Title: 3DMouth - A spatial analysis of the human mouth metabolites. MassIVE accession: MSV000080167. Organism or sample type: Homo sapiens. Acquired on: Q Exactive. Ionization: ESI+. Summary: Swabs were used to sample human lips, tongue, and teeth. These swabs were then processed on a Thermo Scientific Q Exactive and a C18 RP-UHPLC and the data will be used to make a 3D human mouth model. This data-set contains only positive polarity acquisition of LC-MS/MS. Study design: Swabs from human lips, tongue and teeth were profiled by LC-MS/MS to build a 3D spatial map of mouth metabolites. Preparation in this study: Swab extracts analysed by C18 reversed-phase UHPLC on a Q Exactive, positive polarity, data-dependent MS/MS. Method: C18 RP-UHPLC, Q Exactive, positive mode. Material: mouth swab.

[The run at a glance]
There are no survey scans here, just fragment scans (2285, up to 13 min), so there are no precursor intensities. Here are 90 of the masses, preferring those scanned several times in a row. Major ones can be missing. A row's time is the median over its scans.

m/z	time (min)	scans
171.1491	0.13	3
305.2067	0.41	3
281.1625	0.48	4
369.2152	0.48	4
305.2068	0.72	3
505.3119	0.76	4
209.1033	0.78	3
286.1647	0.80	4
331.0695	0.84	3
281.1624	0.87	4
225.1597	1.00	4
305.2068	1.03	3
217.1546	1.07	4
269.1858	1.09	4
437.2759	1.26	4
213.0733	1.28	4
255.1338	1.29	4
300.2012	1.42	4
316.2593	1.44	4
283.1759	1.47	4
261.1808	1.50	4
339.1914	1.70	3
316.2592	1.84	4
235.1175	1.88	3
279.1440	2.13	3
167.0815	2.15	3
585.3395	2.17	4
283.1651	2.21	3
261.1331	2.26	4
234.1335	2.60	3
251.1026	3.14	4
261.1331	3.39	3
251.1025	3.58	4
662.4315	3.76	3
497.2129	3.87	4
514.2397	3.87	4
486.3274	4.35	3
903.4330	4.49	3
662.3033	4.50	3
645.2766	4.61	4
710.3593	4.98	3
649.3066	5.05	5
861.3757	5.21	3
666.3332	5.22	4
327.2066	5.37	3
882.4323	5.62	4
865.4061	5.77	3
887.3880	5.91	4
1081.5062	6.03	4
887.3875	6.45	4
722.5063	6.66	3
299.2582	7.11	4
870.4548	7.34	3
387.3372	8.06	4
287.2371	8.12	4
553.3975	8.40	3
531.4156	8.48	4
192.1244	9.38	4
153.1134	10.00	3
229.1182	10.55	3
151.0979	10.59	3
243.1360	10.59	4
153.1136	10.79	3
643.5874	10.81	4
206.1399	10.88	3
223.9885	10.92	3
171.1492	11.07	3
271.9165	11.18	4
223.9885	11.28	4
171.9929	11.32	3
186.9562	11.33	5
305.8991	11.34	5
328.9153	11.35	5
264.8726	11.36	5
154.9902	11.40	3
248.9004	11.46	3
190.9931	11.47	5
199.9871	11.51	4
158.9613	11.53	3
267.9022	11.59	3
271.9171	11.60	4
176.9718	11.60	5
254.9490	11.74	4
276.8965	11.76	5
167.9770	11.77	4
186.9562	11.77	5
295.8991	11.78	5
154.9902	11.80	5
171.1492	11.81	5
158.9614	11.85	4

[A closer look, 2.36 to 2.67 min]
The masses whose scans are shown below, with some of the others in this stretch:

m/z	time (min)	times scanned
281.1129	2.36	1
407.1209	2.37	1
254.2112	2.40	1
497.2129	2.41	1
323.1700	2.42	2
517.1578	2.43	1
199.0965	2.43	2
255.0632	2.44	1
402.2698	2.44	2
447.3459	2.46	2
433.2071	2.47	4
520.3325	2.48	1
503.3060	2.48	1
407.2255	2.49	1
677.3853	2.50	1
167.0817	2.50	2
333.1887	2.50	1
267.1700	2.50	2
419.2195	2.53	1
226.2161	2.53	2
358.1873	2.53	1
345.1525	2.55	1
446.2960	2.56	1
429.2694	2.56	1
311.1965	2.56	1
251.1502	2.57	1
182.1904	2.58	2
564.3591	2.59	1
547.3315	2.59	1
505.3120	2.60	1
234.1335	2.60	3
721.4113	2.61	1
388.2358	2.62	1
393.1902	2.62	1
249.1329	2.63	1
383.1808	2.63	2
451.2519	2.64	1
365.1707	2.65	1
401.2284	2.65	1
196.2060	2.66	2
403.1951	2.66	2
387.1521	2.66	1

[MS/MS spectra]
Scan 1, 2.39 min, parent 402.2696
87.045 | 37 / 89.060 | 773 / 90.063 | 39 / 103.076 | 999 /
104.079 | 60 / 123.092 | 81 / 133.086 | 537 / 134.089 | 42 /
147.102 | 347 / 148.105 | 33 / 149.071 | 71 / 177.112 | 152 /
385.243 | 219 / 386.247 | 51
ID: Likely COCCOCCOCCOCCOCCOCCOCCOCCO (C17H36O9, [M+NH4]+). (p = 0.77). Class: Organooxygen compounds.
Assigned peaks: m/z 89.060 C4H9O2+; m/z 103.076 C5H11O2+ from *CCOCCOC; m/z 133.086 C6H13O3+; m/z 147.102 C7H15O3+ from *CCOCCOCCOC; m/z 177.112 C8H17O4+; m/z 385.243 C17H37O9+ loss of NH3
Candidates for C17H36O9 [M+NH4]+, with the chance of each: 0.77 COCCOCCOCCOCCOCCOCCOCCOCCO; 0.23 none of these

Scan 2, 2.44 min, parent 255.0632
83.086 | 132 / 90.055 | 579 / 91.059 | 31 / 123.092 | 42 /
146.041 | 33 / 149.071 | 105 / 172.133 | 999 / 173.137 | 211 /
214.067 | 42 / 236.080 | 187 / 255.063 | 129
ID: The ion is C10H16KO5+. Another ion of the same compound would help confirm this. Much of the strong signal is not assigned to this ion.

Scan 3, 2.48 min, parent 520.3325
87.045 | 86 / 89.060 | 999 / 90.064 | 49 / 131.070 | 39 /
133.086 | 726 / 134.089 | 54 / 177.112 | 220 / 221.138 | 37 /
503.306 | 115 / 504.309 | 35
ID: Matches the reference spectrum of undecaethylene glycol. Formula C22H46O12, ion [M+NH4]+, structure OCCOCCOCCOCCOCCOCCOCCOCCOCCOCCOCCO. Isomers are not excluded. Class: Organic oxygen compounds > Organooxygen compounds.
Assigned peaks: m/z 87.045 C4H7O2+; m/z 89.060 C4H9O2+ from *CCOCCO; m/z 131.070 C6H11O3+; m/z 133.086 C6H13O3+ from *CCOCCOCCO; m/z 177.112 C8H17O4+ from *CCOCCOCCOCCO; m/z 221.138 C10H21O5+ from *CCOCCOCCOCCOCCO; m/z 503.306 C22H47O12+ loss of NH3

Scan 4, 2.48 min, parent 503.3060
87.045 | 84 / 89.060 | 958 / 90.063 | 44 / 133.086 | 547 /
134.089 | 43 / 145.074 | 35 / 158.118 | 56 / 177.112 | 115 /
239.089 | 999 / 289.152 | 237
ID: Elutes with scan 3, and together they fit one molecule, C22H46O12, as [M+NH4]+ there and [M+H]+ here. Tentatively undecaethylene glycol, OCCOCCOCCOCCOCCOCCOCCOCCOCCOCCOCCO (C22H46O12, [M+H]+). (p = 0.61). Class: Organooxygen compounds.
Assigned peaks: m/z 87.045 C4H7O2+; m/z 89.060 C4H9O2+; m/z 133.086 C6H13O3+; m/z 177.112 C8H17O4+
Candidates for C22H46O12 [M+H]+, with the chance of each: 0.61 undecaethylene glycol, OCCOCCOCCOCCOCCOCCOCCOCCOCCOCCOCCO; 0.39 none of these

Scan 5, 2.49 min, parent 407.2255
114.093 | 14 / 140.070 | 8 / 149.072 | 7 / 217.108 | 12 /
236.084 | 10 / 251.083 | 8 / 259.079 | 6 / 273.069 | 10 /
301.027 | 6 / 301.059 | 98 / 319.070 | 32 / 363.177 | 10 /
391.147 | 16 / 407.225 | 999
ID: Appears at about the same time as scan 1, and together they fit one molecule, C17H36O9, as [M+NH4]+ there and [M+Na]+ here. The ion is then C17H36NaO9+.

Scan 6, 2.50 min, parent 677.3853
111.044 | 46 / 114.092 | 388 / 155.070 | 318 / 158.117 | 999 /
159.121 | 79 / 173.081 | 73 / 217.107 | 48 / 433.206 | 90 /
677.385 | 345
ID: Formula candidates: C32H57N2O13+, score 0.14. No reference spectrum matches.

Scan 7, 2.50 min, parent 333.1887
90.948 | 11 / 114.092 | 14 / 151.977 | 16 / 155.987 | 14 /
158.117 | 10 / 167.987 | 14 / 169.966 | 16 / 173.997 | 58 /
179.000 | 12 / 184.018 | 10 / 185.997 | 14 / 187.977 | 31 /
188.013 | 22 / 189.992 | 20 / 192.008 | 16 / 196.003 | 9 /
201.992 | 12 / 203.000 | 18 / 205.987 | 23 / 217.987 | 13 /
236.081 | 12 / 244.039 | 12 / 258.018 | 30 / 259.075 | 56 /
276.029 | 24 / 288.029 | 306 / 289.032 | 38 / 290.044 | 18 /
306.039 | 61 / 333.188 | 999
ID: Ion formula probably C14H30NaO7+. Another ion of the same compound would help confirm this.

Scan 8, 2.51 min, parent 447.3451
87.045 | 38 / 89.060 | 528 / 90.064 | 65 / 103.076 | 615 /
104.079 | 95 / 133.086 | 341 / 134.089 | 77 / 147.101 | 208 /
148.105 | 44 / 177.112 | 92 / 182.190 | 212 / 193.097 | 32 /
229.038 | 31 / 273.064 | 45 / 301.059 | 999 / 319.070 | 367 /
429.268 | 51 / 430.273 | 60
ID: By mass alone: 103.076 C5H11O2+, 89.060 C4H9O2+. No confident formula. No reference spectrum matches.

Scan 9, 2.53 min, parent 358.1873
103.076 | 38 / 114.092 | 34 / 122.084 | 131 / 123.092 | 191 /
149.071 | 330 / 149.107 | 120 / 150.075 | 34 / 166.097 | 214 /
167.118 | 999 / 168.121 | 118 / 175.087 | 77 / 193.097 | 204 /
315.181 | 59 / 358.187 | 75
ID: C18H24N5O3+; most likely C18H23N5O3 as [M+H]+. No structure assigned. (p = 0.86).
Assigned peaks: m/z 122.084 C7H10N2+•; m/z 123.092 C7H11N2+; m/z 149.071 C8H9N2O+; m/z 149.107 C9H13N2+; m/z 166.097 C8H12N3O+; m/z 167.118 C9H15N2O+; m/z 175.087 C10H11N2O+; m/z 193.097 C10H13N2O2+; m/z 315.181 C17H23N4O2+ loss of HNCO; m/z 358.187 C18H24N5O3+ (precursor)

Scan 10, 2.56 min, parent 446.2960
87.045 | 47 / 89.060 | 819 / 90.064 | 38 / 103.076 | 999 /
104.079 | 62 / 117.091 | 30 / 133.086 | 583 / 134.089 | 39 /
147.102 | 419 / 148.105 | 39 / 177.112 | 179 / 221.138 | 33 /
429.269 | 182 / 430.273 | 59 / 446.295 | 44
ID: Likely nonaethylene glycol monomethyl ether, COCCOCCOCCOCCOCCOCCOCCOCCOCCO (C19H40O10, [M+NH4]+). (p = 0.73). Class: Organooxygen compounds.
Assigned peaks: m/z 87.045 C4H7O2+; m/z 89.060 C4H9O2+; m/z 103.076 C5H11O2+ from *CCOCCOC; m/z 133.086 C6H13O3+; m/z 147.102 C7H15O3+ from *CCOCCOCCOC; m/z 177.112 C8H17O4+; m/z 429.269 C19H41O10+ loss of NH3; m/z 446.295 C19H44NO10+ (precursor)
Candidates for C19H40O10 [M+NH4]+, with the chance of each: 0.73 nonaethylene glycol monomethyl ether, COCCOCCOCCOCCOCCOCCOCCOCCOCCO; 0.27 none of these

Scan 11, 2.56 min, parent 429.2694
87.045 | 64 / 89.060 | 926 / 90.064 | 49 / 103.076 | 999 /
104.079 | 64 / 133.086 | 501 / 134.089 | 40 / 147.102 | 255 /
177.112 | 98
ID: Elutes with scan 10, and together they fit one molecule, C19H40O10, as [M+NH4]+ there and [M+H]+ here. Likely nonaethylene glycol monomethyl ether, COCCOCCOCCOCCOCCOCCOCCOCCOCCO (C19H40O10, [M+H]+). (p = 0.76). Class: Organooxygen compounds.
Assigned peaks: m/z 87.045 C4H7O2+; m/z 89.060 C4H9O2+; m/z 103.076 C5H11O2+ from *CCOCCOC; m/z 133.086 C6H13O3+; m/z 147.102 C7H15O3+ from *CCOCCOCCOC; m/z 177.112 C8H17O4+
Candidates for C19H40O10 [M+H]+, with the chance of each: 0.76 nonaethylene glycol monomethyl ether, COCCOCCOCCOCCOCCOCCOCCOCCOCCO; 0.24 none of these

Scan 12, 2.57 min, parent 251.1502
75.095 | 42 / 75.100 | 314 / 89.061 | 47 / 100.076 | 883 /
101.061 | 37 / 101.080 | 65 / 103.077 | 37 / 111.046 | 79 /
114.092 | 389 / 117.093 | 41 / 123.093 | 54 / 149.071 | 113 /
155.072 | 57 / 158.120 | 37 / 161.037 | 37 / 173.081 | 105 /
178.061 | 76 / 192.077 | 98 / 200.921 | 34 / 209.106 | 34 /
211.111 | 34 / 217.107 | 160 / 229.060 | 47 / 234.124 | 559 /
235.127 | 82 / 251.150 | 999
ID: C12H19N4O2+; most likely C12H18N4O2 as [M+H]+. No structure assigned. (p = 0.92). Class: Benzene and substituted derivatives. This scan alone may not settle the call.
Assigned peaks: m/z 100.076 C5H10NO+; m/z 114.092 C6H12NO+; m/z 149.071 C8H9N2O+; m/z 178.061 C8H8N3O2+ loss of C4H11N; m/z 192.077 C9H10N3O2+ loss of C3H9N; m/z 234.124 C12H16N3O2+ loss of NH3; m/z 251.150 C12H19N4O2+ (precursor)

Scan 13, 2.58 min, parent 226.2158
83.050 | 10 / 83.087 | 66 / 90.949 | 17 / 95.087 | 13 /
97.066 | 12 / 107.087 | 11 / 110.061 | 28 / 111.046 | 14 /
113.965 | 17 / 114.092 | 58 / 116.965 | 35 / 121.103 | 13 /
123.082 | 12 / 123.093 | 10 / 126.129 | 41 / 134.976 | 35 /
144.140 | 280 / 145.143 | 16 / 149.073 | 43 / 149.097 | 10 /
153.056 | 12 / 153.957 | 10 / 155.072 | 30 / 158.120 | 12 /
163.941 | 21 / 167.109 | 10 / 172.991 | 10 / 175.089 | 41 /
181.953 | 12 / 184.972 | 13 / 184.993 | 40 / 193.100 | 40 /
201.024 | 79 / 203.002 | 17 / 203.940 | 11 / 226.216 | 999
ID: Ion formula probably C14H28NO+. This scan alone may not settle the call.

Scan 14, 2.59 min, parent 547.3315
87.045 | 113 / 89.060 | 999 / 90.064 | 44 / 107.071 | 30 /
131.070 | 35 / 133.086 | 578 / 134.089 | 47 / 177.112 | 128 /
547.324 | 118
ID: Likely dodecaethylene glycol, OCCOCCOCCOCCOCCOCCOCCOCCOCCOCCOCCOCCO (C24H50O13, [M+H]+). (p = 0.83). Class: Organooxygen compounds.
Assigned peaks: m/z 87.045 C4H7O2+; m/z 89.060 C4H9O2+ from *CCOCCO; m/z 133.086 C6H13O3+ from *CCOCCOCCO; m/z 177.112 C8H17O4+ from *CCOCCOCCOCCO
Candidates for C24H50O13 [M+H]+, with the chance of each: 0.83 dodecaethylene glycol, OCCOCCOCCOCCOCCOCCOCCOCCOCCOCCOCCOCCO; 0.17 none of these

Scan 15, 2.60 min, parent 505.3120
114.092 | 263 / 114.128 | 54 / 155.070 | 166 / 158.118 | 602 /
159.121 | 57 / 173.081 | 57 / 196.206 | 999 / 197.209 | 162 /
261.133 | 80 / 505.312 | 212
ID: By mass alone: 114.128 C7H16N+. Formula candidates: C24H45N2O9+, score 0.35. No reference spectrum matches.

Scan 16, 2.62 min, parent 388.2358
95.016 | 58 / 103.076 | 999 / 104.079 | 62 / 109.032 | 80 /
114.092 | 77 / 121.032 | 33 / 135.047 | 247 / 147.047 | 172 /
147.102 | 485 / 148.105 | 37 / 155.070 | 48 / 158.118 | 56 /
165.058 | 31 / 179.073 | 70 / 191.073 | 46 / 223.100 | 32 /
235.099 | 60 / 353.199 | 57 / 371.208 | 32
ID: By mass alone: 114.092 C6H12NO+, 103.076 C5H11O2+. No confident formula. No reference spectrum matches.

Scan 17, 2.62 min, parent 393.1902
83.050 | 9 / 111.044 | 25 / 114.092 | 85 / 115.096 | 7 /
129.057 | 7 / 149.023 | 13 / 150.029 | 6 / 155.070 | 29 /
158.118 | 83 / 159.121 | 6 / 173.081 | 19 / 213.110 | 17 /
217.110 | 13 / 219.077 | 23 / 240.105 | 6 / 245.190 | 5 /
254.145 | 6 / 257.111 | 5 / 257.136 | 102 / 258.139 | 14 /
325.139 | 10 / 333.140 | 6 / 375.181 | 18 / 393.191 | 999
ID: Ion formula probably C16H34KO8+. Another ion of the same compound would help confirm this.

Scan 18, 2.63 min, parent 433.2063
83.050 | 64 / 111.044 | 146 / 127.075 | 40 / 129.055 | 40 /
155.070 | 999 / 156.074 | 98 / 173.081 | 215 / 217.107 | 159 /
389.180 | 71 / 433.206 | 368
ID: Tentatively 1,4,7,14,17,20-hexaoxacyclohexacosane-8,13,21,26-tetrone, O=C1CCCCC(=O)OCCOCCOC(=O)CCCCC(=O)OCCOCCO1 (C20H32O10, [M+H]+). (p = 0.67). Class: Carboxylic acids and derivatives.
Assigned peaks: m/z 83.050 C5H7O+; m/z 111.044 C6H7O2+; m/z 127.075 C7H11O2+; m/z 129.055 C6H9O3+; m/z 173.081 C8H13O4+; m/z 217.107 C10H17O5+; m/z 389.180 C18H29O9+ loss of C2H4O; m/z 433.206 C20H33O10+ (precursor)
Candidates for C20H32O10 [M+H]+, with the chance of each: 0.67 1,4,7,14,17,20-hexaoxacyclohexacosane-8,13,21,26-tetrone, O=C1CCCCC(=O)OCCOCCOC(=O)CCCCC(=O)OCCOCCO1; 0.33 none of these

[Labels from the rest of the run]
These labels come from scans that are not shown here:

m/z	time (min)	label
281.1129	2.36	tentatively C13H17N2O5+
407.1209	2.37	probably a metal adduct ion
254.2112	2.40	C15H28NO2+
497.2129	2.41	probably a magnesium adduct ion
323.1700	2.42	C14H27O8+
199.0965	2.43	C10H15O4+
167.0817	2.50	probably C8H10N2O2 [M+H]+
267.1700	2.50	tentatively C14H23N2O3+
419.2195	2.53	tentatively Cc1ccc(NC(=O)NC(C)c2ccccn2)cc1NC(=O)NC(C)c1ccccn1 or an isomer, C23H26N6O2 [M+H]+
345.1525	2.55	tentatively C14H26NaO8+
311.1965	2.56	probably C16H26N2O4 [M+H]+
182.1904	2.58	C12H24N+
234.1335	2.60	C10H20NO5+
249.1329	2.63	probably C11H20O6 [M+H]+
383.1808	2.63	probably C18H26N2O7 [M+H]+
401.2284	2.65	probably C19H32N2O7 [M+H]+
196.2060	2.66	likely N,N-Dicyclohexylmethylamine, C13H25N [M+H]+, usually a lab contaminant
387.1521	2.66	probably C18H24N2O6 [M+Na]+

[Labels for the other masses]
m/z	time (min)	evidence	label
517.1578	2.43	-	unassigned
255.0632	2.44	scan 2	probably C10H16KO5+ (the spectrum may be mixed)
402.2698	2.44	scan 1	likely COCCOCCOCCOCCOCCOCCOCCOCCO, C17H36O9 [M+NH4]+, usually a lab contaminant
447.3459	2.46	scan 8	unassigned
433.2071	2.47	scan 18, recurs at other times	tentatively 1,4,7,14,17,20-hexaoxacyclohexacosane-8,13,21,26-tetrone, C20H32O10 [M+H]+, usually a lab contaminant (perhaps background, or a peak's tail)
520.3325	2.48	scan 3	putatively undecaethylene glycol, C22H46O12 [M+NH4]+, usually a lab contaminant
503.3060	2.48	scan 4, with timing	probably [M+H]+ of the molecule that gives 520.3325 (putatively undecaethylene glycol), usually a lab contaminant
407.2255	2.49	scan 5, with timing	probably [M+Na]+ of the molecule that gives 402.2698 (likely COCCOCCOCCOCCOCCOCCOCCOCCO), usually a lab contaminant
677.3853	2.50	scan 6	unassigned
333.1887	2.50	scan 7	tentatively C14H30NaO7+
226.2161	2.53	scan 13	tentatively C14H28NO+
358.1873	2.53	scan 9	probably C18H23N5O3 [M+H]+
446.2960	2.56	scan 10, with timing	probably [M+NH4]+ of the molecule that gives 429.2694 (likely nonaethylene glycol monomethyl ether), usually a lab contaminant
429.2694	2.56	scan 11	likely nonaethylene glycol monomethyl ether, C19H40O10 [M+H]+, usually a lab contaminant
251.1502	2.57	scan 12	probably C12H18N4O2 [M+H]+
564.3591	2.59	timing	probably [M+NH4]+ of the molecule that gives 547.3315 (likely dodecaethylene glycol), usually a lab contaminant
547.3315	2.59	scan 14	likely dodecaethylene glycol, C24H50O13 [M+H]+, usually a lab contaminant
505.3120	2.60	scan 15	unassigned
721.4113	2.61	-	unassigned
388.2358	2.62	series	likely a PEG-type polymer or detergent, in a series 44.026 Da apart in neutral mass
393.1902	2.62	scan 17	tentatively C16H34KO8+
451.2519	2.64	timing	probably [M+Na]+ of the molecule that gives 429.2694 (likely nonaethylene glycol monomethyl ether), usually a lab contaminant
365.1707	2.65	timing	probably [M+H-H2O]+ of the molecule that gives 383.1808 (C18H26N2O7)
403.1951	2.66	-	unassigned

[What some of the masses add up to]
- At 2.44 min, 2 masses probably come from one molecule, likely COCCOCCOCCOCCOCCOCCOCCOCCO (C17H36O9), usually a lab contaminant: 402.2698 [M+NH4]+ and 407.2255 [M+Na]+.
- At 2.48 min, 2 masses probably come from one molecule, putatively undecaethylene glycol (C22H46O12), usually a lab contaminant: 520.3325 [M+NH4]+ and 503.3060 [M+H]+.
- At 2.56 min, 3 masses probably come from one molecule, likely nonaethylene glycol monomethyl ether (C19H40O10), usually a lab contaminant: 429.2694 [M+H]+, 451.2519 [M+Na]+ and 446.2960 [M+NH4]+.
- At 2.59 min, 2 masses probably come from one molecule, likely dodecaethylene glycol (C24H50O13), usually a lab contaminant: 547.3315 [M+H]+ and 564.3591 [M+NH4]+.
- At 2.63 min, 2 masses probably come from one molecule, C18H26N2O7: 383.1808 [M+H]+ and 365.1707 [M+H-H2O]+.